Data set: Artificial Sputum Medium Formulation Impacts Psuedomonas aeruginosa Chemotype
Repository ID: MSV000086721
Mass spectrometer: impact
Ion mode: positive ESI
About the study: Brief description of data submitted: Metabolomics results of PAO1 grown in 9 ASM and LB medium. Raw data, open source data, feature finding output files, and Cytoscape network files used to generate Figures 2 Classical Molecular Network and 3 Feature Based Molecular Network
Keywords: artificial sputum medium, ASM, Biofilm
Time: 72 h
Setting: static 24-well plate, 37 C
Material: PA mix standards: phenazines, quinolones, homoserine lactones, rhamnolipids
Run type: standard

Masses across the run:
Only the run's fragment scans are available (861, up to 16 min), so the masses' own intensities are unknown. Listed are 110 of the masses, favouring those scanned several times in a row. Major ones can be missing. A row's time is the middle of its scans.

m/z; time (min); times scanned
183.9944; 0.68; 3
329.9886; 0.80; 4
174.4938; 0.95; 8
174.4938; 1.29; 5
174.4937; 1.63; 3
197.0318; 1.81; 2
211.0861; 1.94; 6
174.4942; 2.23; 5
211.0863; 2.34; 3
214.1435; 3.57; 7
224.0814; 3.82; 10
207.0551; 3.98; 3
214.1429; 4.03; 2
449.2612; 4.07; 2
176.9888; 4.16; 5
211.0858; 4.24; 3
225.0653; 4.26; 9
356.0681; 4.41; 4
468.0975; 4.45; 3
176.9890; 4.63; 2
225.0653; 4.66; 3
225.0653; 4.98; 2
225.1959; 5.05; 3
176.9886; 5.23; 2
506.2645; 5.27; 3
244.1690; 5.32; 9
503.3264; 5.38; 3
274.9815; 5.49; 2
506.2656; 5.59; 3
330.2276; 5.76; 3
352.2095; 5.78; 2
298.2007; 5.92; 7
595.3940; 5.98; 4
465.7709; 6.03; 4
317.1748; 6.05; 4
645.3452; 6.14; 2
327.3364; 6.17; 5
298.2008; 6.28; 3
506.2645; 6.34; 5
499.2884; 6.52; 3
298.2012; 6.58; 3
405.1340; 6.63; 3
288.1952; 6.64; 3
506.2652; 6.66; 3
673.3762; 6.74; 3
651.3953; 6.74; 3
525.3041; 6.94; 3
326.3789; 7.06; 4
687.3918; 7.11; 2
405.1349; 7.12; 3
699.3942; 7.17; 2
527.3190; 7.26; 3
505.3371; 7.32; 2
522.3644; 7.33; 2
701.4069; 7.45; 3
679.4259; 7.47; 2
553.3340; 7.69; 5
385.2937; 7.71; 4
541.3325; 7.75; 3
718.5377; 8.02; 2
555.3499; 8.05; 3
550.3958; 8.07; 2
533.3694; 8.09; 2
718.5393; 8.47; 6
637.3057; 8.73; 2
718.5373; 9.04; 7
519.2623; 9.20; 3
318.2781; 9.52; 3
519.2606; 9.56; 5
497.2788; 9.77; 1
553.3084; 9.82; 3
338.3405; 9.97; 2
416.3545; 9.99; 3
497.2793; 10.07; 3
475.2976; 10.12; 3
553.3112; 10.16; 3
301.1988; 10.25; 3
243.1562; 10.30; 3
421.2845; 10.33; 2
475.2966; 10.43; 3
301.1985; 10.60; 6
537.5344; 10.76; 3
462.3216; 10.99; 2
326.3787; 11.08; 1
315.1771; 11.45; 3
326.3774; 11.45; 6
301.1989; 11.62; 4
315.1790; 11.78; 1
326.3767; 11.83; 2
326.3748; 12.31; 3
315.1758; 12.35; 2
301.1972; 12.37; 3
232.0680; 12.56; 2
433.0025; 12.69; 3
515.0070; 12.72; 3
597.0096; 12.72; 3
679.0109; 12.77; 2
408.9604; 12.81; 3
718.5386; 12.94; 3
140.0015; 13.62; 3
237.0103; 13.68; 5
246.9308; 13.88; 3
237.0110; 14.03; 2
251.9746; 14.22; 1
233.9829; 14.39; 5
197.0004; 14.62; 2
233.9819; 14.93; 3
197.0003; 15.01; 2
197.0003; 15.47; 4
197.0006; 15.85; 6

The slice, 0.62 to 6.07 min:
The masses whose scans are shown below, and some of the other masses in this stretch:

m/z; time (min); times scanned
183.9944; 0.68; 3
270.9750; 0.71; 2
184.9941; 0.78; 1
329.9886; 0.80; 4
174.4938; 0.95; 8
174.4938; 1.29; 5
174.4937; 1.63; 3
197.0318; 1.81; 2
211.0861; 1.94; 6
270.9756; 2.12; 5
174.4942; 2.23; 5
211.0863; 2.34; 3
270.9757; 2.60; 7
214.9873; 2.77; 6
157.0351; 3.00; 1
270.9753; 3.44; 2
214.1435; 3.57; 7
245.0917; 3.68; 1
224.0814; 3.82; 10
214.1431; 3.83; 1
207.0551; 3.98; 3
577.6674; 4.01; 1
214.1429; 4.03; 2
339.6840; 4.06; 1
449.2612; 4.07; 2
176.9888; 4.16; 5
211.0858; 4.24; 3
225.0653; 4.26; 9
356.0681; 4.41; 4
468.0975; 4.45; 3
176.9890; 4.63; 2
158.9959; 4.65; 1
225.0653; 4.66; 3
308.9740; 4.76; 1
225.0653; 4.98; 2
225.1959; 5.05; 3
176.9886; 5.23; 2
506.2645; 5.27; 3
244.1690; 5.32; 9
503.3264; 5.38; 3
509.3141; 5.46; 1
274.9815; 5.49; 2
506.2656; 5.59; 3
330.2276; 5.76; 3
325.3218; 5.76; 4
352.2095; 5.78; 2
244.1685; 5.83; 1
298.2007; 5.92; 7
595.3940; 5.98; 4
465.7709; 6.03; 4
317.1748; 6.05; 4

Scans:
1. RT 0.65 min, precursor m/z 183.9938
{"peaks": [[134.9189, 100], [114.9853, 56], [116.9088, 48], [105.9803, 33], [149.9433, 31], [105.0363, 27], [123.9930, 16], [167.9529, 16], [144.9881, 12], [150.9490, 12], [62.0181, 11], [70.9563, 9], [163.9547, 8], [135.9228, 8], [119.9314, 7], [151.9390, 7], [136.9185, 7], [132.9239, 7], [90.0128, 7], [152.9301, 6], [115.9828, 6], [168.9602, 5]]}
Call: Reads as inorganic or metal-containing ion.

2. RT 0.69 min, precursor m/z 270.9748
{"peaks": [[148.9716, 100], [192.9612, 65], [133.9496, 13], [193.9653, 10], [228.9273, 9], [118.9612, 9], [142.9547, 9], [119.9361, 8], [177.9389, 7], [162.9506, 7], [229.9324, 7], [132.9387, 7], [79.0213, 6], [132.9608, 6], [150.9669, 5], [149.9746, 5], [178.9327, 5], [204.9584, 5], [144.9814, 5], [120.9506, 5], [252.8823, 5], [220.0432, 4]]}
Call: Reads as inorganic or metal-containing ion.

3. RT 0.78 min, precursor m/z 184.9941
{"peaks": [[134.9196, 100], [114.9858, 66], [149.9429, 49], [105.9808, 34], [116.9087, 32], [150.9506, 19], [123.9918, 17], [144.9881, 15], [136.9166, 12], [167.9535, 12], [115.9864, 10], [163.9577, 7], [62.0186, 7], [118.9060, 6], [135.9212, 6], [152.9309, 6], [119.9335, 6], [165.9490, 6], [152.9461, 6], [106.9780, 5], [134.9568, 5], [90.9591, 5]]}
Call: Reads as inorganic or metal-containing ion.

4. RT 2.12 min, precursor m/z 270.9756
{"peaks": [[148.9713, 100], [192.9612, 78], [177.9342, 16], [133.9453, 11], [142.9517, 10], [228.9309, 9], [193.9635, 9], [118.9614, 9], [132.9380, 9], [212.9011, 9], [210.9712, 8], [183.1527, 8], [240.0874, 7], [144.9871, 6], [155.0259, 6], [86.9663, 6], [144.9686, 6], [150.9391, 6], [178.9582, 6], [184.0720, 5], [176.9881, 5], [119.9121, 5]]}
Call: Reads as inorganic or metal-containing ion.

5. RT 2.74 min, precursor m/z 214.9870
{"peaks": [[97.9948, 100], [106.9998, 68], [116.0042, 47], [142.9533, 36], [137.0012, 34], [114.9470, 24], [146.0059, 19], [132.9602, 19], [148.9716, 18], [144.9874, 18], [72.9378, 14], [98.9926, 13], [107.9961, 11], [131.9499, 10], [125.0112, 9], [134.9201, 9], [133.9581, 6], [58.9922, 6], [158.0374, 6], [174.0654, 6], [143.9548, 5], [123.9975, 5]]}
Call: Reads as inorganic or metal-containing ion. This scan alone may not settle the call.

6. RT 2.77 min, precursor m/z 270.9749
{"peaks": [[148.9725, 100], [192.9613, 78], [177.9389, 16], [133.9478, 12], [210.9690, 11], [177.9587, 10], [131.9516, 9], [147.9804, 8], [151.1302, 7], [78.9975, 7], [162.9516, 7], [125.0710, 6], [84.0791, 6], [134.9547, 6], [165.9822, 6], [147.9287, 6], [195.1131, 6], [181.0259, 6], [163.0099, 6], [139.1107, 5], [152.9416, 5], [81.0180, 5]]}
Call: Reads as inorganic or metal-containing ion.

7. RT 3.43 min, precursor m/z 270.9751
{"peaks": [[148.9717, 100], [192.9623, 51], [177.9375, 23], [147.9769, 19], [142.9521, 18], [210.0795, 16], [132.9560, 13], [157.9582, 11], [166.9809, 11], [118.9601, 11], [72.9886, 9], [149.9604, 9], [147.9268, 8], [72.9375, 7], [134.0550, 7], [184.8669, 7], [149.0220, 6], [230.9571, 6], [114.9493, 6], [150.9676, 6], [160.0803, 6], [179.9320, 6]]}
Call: Reads as inorganic or metal-containing ion.

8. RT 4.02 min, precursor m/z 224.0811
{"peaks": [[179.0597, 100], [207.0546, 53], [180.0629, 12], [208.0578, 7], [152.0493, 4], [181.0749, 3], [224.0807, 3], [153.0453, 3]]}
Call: Ion formula C13H10N3O+; adduct and structure open.
Annotated peaks: 152.0493: C11H6N+ (loss of C2H4N2O) | 179.0597: C12H7N2+ (loss of CH3NO) | 207.0546: C13H7N2O+ (loss of NH3) | 224.0807: C13H10N3O+ (precursor)

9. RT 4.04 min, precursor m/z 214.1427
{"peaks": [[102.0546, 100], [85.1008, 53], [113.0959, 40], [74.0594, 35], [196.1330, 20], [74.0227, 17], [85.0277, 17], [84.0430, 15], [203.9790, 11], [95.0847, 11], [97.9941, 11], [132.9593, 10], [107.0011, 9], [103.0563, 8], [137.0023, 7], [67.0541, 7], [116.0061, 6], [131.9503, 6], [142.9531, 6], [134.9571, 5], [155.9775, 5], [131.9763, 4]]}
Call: Tentative: C7-HSL (C11H19NO3, [M+H]+), CCCCCCC(=O)NC1CCOC1=O, or a close isomer.
Annotated peaks: 74.0227: C2H4NO2+ | 74.0594: C3H8NO+ | 85.0277: C4H5O2+ | 85.1008: C6H13+ | 95.0847: C7H11+ | 102.0546: C4H8NO2+ | 113.0959: C7H13O+

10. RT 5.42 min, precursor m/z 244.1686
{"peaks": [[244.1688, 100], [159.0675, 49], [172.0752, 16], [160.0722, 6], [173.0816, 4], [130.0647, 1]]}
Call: [M+H]+ of C16H21NO: HHQ, CCCCCCCc1cc(=O)c2ccccc2[nH]1.
Annotated peaks: 159.0675: C10H9NO+• | 172.0752: C11H10NO+ from *CCc1cc(=O)c2ccccc2[nH]1 | 244.1688: C16H22NO+ (precursor)
Possible structures for C16H21NO [M+H]+ (probability): HHQ, CCCCCCCc1cc(=O)c2ccccc2[nH]1, p=100% | none of these, p=0%

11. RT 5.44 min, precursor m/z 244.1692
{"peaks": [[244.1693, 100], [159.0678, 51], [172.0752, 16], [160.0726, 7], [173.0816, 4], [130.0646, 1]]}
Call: [M+H]+ of C16H21NO: HHQ, CCCCCCCc1cc(=O)c2ccccc2[nH]1.
Annotated peaks: 159.0678: C10H9NO+• | 172.0752: C11H10NO+ from *CCc1cc(=O)c2ccccc2[nH]1 | 244.1693: C16H22NO+ (precursor)
Possible structures for C16H21NO [M+H]+ (probability): HHQ, CCCCCCCc1cc(=O)c2ccccc2[nH]1, p=100% | none of these, p=0%

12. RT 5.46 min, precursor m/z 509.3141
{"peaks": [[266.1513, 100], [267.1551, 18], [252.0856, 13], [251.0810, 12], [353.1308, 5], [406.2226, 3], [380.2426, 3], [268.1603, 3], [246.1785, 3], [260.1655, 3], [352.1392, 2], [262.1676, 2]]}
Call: Ion formula C32H42N2NaO2+; adduct and structure open.
Annotated peaks: 252.0856: C13H13N2NaO2+• | 266.1513: C16H21NNaO+

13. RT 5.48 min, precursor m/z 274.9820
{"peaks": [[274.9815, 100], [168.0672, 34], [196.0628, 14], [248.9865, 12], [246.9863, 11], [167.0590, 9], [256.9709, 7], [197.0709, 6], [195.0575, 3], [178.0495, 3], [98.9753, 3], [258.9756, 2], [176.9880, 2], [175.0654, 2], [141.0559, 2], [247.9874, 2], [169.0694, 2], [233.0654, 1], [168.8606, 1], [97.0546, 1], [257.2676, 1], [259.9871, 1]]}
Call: Likely formula C12H7BrN2O ([M+H]+, ion C12H8BrN2O+).
Annotated peaks: 167.0590: C11H7N2+ | 168.0672: C11H8N2+• | 196.0628: C12H8N2O+• | 246.9863: C11H8BrN2+ (loss of CO) | 256.9709: C12H6BrN2+ (loss of H2O) | 274.9815: C12H8BrN2O+ (precursor)
Possible structures for C12H7BrN2O [M+H]+ (probability): 2-Bromo-1-hydroxyphenazine, O=c1c(Br)ccc2[nH]c3ccccc3nc1-2, p=12% | 4-bromophenazin-1-ol, Oc1ccc(Br)c2nc3ccccc3nc12, p=8% | 6-bromophenazin-1-ol, Oc1cccc2nc3c(Br)cccc3nc12, p=6% | Oc1ccc2nc3ccccc3nc2c1Br (in silico), p=4% | Oc1cc2nc3ccccc3nc2cc1Br (in silico), p=3% | none of these, p=67%

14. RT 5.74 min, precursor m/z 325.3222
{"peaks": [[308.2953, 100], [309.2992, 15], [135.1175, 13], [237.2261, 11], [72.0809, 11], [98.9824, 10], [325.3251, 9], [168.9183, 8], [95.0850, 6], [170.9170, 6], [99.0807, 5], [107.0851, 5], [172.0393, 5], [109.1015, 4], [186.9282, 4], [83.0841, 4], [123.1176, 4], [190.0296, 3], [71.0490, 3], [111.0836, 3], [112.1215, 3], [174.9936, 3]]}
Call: Precursor loses NH3 to 308.2953.

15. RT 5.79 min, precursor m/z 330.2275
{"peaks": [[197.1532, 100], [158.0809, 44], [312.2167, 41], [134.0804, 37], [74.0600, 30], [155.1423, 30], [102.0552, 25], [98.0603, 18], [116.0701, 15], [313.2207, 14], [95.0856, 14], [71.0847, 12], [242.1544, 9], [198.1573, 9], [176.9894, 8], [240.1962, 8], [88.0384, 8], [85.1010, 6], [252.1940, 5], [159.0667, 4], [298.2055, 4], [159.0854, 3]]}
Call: Level 3: related to the [M+H]+ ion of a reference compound, CCCCCCCCCC(=O)CC(=O)NC(CCO)C(=O)O, with +CH2 (+14.0157 Da). (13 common, 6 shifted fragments) Ion C17H32NO5+, neutral C17H31NO5. Treat the relationship as a lead only.
Annotated peaks: 71.0847: C5H11+ | 74.0600: C3H8NO+ | 85.1010: C6H13+ | 88.0384: C3H6NO2+ | 95.0856: C7H11+ | 98.0603: C5H8NO+ | 102.0552: C4H8NO2+ | 116.0701: C5H10NO2+ | 134.0804: C5H12NO3+ | 155.1423: C10H19O+ | 158.0809: C7H12NO3+ | 197.1532: C12H21O2+ | 252.1940: C15H26NO2+ (loss of C2H6O3) | 312.2167: C17H30NO4+ (loss of H2O)

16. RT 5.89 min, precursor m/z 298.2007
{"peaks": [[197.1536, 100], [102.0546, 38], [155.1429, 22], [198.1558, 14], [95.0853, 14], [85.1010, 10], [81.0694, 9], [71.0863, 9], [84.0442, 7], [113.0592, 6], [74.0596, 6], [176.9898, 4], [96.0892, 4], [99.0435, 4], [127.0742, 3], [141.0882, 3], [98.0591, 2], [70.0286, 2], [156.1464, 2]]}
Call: Level 3: C16H27NO4 | [M+H]+ | 3-oxo-C12 homoserine lactone or isomer | CCCCCCCCCC(=O)CC(=O)NC1CCOC1=O.
Annotated peaks: 81.0694: C6H9+ | 84.0442: C4H6NO+ | 85.1010: C6H13+ | 95.0853: C7H11+ | 98.0591: C5H8NO+ | 102.0546: C4H8NO2+ | 155.1429: C10H19O+ | 197.1536: C12H21O2+

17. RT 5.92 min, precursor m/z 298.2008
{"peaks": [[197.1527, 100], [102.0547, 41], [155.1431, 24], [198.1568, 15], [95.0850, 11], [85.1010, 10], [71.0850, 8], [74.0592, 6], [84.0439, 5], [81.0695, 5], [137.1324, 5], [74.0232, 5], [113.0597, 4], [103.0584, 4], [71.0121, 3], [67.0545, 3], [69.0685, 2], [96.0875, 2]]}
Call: [M+H]+ of C16H27NO4. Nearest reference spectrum 3-oxo-C12 homoserine lactone, CCCCCCCCCC(=O)CC(=O)NC1CCOC1=O; the fit is partial, so an isomer is as likely.
Annotated peaks: 71.0121: C3H3O2+ | 81.0695: C6H9+ | 84.0439: C4H6NO+ | 85.1010: C6H13+ | 95.0850: C7H11+ | 102.0547: C4H8NO2+ | 155.1431: C10H19O+ | 197.1527: C12H21O2+

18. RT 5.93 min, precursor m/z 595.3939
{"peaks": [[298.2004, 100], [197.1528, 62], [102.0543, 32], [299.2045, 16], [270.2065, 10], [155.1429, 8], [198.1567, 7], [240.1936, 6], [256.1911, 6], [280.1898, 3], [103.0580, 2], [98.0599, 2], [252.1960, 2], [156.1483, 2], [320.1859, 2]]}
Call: Appears at about the same time as scan 16, and the two masses fit one molecule, C16H27NO4, as [M+H]+ there and [2M+H]+ here. The ion is then C32H55N2O8+.
Annotated peaks: 102.0543: C4H8NO2+ | 155.1429: C10H19O+ | 197.1528: C12H21O2+ | 240.1936: C14H26NO2+ | 270.2065: C15H28NO3+ | 298.2004: C16H28NO4+

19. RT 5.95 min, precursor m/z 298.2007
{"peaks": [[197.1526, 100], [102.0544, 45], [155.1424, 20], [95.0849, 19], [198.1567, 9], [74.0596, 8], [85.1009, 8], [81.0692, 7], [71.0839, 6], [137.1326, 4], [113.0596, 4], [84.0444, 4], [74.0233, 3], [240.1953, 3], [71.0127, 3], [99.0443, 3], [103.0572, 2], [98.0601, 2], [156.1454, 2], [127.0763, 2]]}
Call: C16H27NO4, seen as [M+H]+. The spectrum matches 3-oxo-C12 homoserine lactone, CCCCCCCCCC(=O)CC(=O)NC1CCOC1=O (MSI level 2).
Annotated peaks: 71.0127: C3H3O2+ | 81.0692: C6H9+ | 84.0444: C4H6NO+ | 85.1009: C6H13+ from *CCCCCC | 95.0849: C7H11+ | 98.0601: C5H8NO+ | 102.0544: C4H8NO2+ from *NC1CCOC1=O | 155.1424: C10H19O+ from *C(=O)CCCCCCCCC | 197.1526: C12H21O2+ from *C(=O)CC(=O)CCCCCCCCC | 240.1953: C14H26NO2+ (loss of C2H2O2)

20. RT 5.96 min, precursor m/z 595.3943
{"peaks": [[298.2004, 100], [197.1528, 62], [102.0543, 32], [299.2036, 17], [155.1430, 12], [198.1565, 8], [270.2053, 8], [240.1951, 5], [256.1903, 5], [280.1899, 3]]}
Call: Appears at about the same time as scan 19, and together they fit one molecule, C16H27NO4, as [M+H]+ there and [2M+H]+ here. The ion is then C32H55N2O8+.
Annotated peaks: 102.0543: C4H8NO2+ | 155.1430: C10H19O+ | 197.1528: C12H21O2+ | 240.1951: C14H26NO2+ | 256.1903: C14H26NO3+ | 270.2053: C15H28NO3+ | 298.2004: C16H28NO4+

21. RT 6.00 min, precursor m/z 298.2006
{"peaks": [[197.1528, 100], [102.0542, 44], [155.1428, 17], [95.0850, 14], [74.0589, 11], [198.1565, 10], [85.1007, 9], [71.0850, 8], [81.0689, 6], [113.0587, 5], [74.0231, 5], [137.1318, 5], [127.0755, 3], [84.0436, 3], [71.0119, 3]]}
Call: [M+H]+, C16H27NO4, CCCCCCCCCC(=O)CC(=O)NC1CCOC1=O, 3-oxo-C12 homoserine lactone [level 2].
Annotated peaks: 71.0119: C3H3O2+ | 71.0850: C5H11+ from *CCCCC | 74.0231: C2H4NO2+ | 74.0589: C3H8NO+ | 81.0689: C6H9+ | 84.0436: C4H6NO+ | 85.1007: C6H13+ from *CCCCCC | 95.0850: C7H11+ | 102.0542: C4H8NO2+ from *NC1CCOC1=O | 113.0587: C6H9O2+ | 127.0755: C7H11O2+ | 137.1318: C10H17+ | 155.1428: C10H19O+ from *C(=O)CCCCCCCCC | 197.1528: C12H21O2+ from *C(=O)CC(=O)CCCCCCCCC

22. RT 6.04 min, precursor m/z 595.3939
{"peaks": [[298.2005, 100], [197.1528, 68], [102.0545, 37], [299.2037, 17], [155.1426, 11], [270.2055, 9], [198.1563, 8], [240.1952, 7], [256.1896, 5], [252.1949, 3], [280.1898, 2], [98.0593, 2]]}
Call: Comes out with scan 19, and together they fit one molecule, C16H27NO4, as [M+H]+ there and [2M+H]+ here. That would make the ion C32H55N2O8+.
Annotated peaks: 102.0545: C4H8NO2+ | 155.1426: C10H19O+ | 197.1528: C12H21O2+ | 240.1952: C14H26NO2+ | 256.1896: C14H26NO3+ | 270.2055: C15H28NO3+ | 298.2005: C16H28NO4+

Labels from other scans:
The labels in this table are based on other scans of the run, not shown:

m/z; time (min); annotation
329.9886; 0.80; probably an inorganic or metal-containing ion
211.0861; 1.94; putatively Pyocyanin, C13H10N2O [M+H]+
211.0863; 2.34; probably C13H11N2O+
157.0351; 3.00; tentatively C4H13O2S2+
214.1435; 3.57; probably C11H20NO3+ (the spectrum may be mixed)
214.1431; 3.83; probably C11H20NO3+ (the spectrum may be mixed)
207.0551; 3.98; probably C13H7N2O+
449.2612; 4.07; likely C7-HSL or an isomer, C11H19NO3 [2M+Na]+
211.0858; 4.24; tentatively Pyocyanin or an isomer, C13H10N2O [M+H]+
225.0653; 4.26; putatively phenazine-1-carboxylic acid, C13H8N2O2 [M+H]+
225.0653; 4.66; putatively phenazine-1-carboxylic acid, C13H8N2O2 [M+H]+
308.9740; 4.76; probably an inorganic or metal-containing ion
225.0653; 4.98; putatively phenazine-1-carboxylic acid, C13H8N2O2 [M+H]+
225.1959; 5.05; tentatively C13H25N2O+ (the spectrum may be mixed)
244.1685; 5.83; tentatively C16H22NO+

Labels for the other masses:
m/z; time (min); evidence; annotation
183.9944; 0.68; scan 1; probably an inorganic or metal-containing ion
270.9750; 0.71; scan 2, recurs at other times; probably an inorganic or metal-containing ion (perhaps background, or a peak's tail)
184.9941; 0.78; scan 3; probably an inorganic or metal-containing ion
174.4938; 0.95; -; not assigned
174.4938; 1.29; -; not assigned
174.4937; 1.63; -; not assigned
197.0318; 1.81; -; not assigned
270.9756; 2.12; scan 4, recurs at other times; probably an inorganic or metal-containing ion (perhaps background, or a peak's tail)
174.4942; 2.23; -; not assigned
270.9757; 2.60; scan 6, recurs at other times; probably an inorganic or metal-containing ion (perhaps background, or a peak's tail)
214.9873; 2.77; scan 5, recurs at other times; probably an inorganic or metal-containing ion (perhaps background, or a peak's tail)
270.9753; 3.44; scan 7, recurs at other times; probably an inorganic or metal-containing ion (perhaps background, or a peak's tail)
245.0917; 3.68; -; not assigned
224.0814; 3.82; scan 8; C13H10N3O+
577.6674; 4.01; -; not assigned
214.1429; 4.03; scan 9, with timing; probably [M+H]+ of the molecule that gives 449.2612 (likely C7-HSL or an isomer)
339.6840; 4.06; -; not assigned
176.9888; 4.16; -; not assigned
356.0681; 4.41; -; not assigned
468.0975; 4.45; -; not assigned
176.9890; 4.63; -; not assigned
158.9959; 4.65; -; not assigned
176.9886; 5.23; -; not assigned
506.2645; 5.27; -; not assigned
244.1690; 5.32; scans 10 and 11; HHQ, C16H21NO [M+H]+
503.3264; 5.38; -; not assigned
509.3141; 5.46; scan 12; C32H42N2NaO2+
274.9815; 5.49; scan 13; probably C12H7BrN2O [M+H]+
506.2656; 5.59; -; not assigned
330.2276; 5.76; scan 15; probably C17H31NO5 [M+H]+
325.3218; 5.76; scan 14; not assigned
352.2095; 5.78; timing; probably [M+Na]+ of the molecule that gives 330.2276 (C17H31NO5)
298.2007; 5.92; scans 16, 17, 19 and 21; putatively 3-oxo-C12 homoserine lactone, C16H27NO4 [M+H]+
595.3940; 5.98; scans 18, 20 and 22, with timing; probably [2M+H]+ of the molecule that gives 298.2007 (putatively 3-oxo-C12 homoserine lactone)
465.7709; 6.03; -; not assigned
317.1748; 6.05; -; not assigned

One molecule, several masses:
- At 4.07 min, 2 masses probably come from one molecule, likely C7-HSL or an isomer (C11H19NO3): 449.2612 [2M+Na]+ and 214.1429 [M+H]+.
- At 5.76 min, 2 masses probably come from one molecule, C17H31NO5: 330.2276 [M+H]+ and 352.2095 [M+Na]+.
- At 5.92 min, 2 masses probably come from one molecule, putatively 3-oxo-C12 homoserine lactone (C16H27NO4): 298.2007 [M+H]+ and 595.3940 [2M+H]+.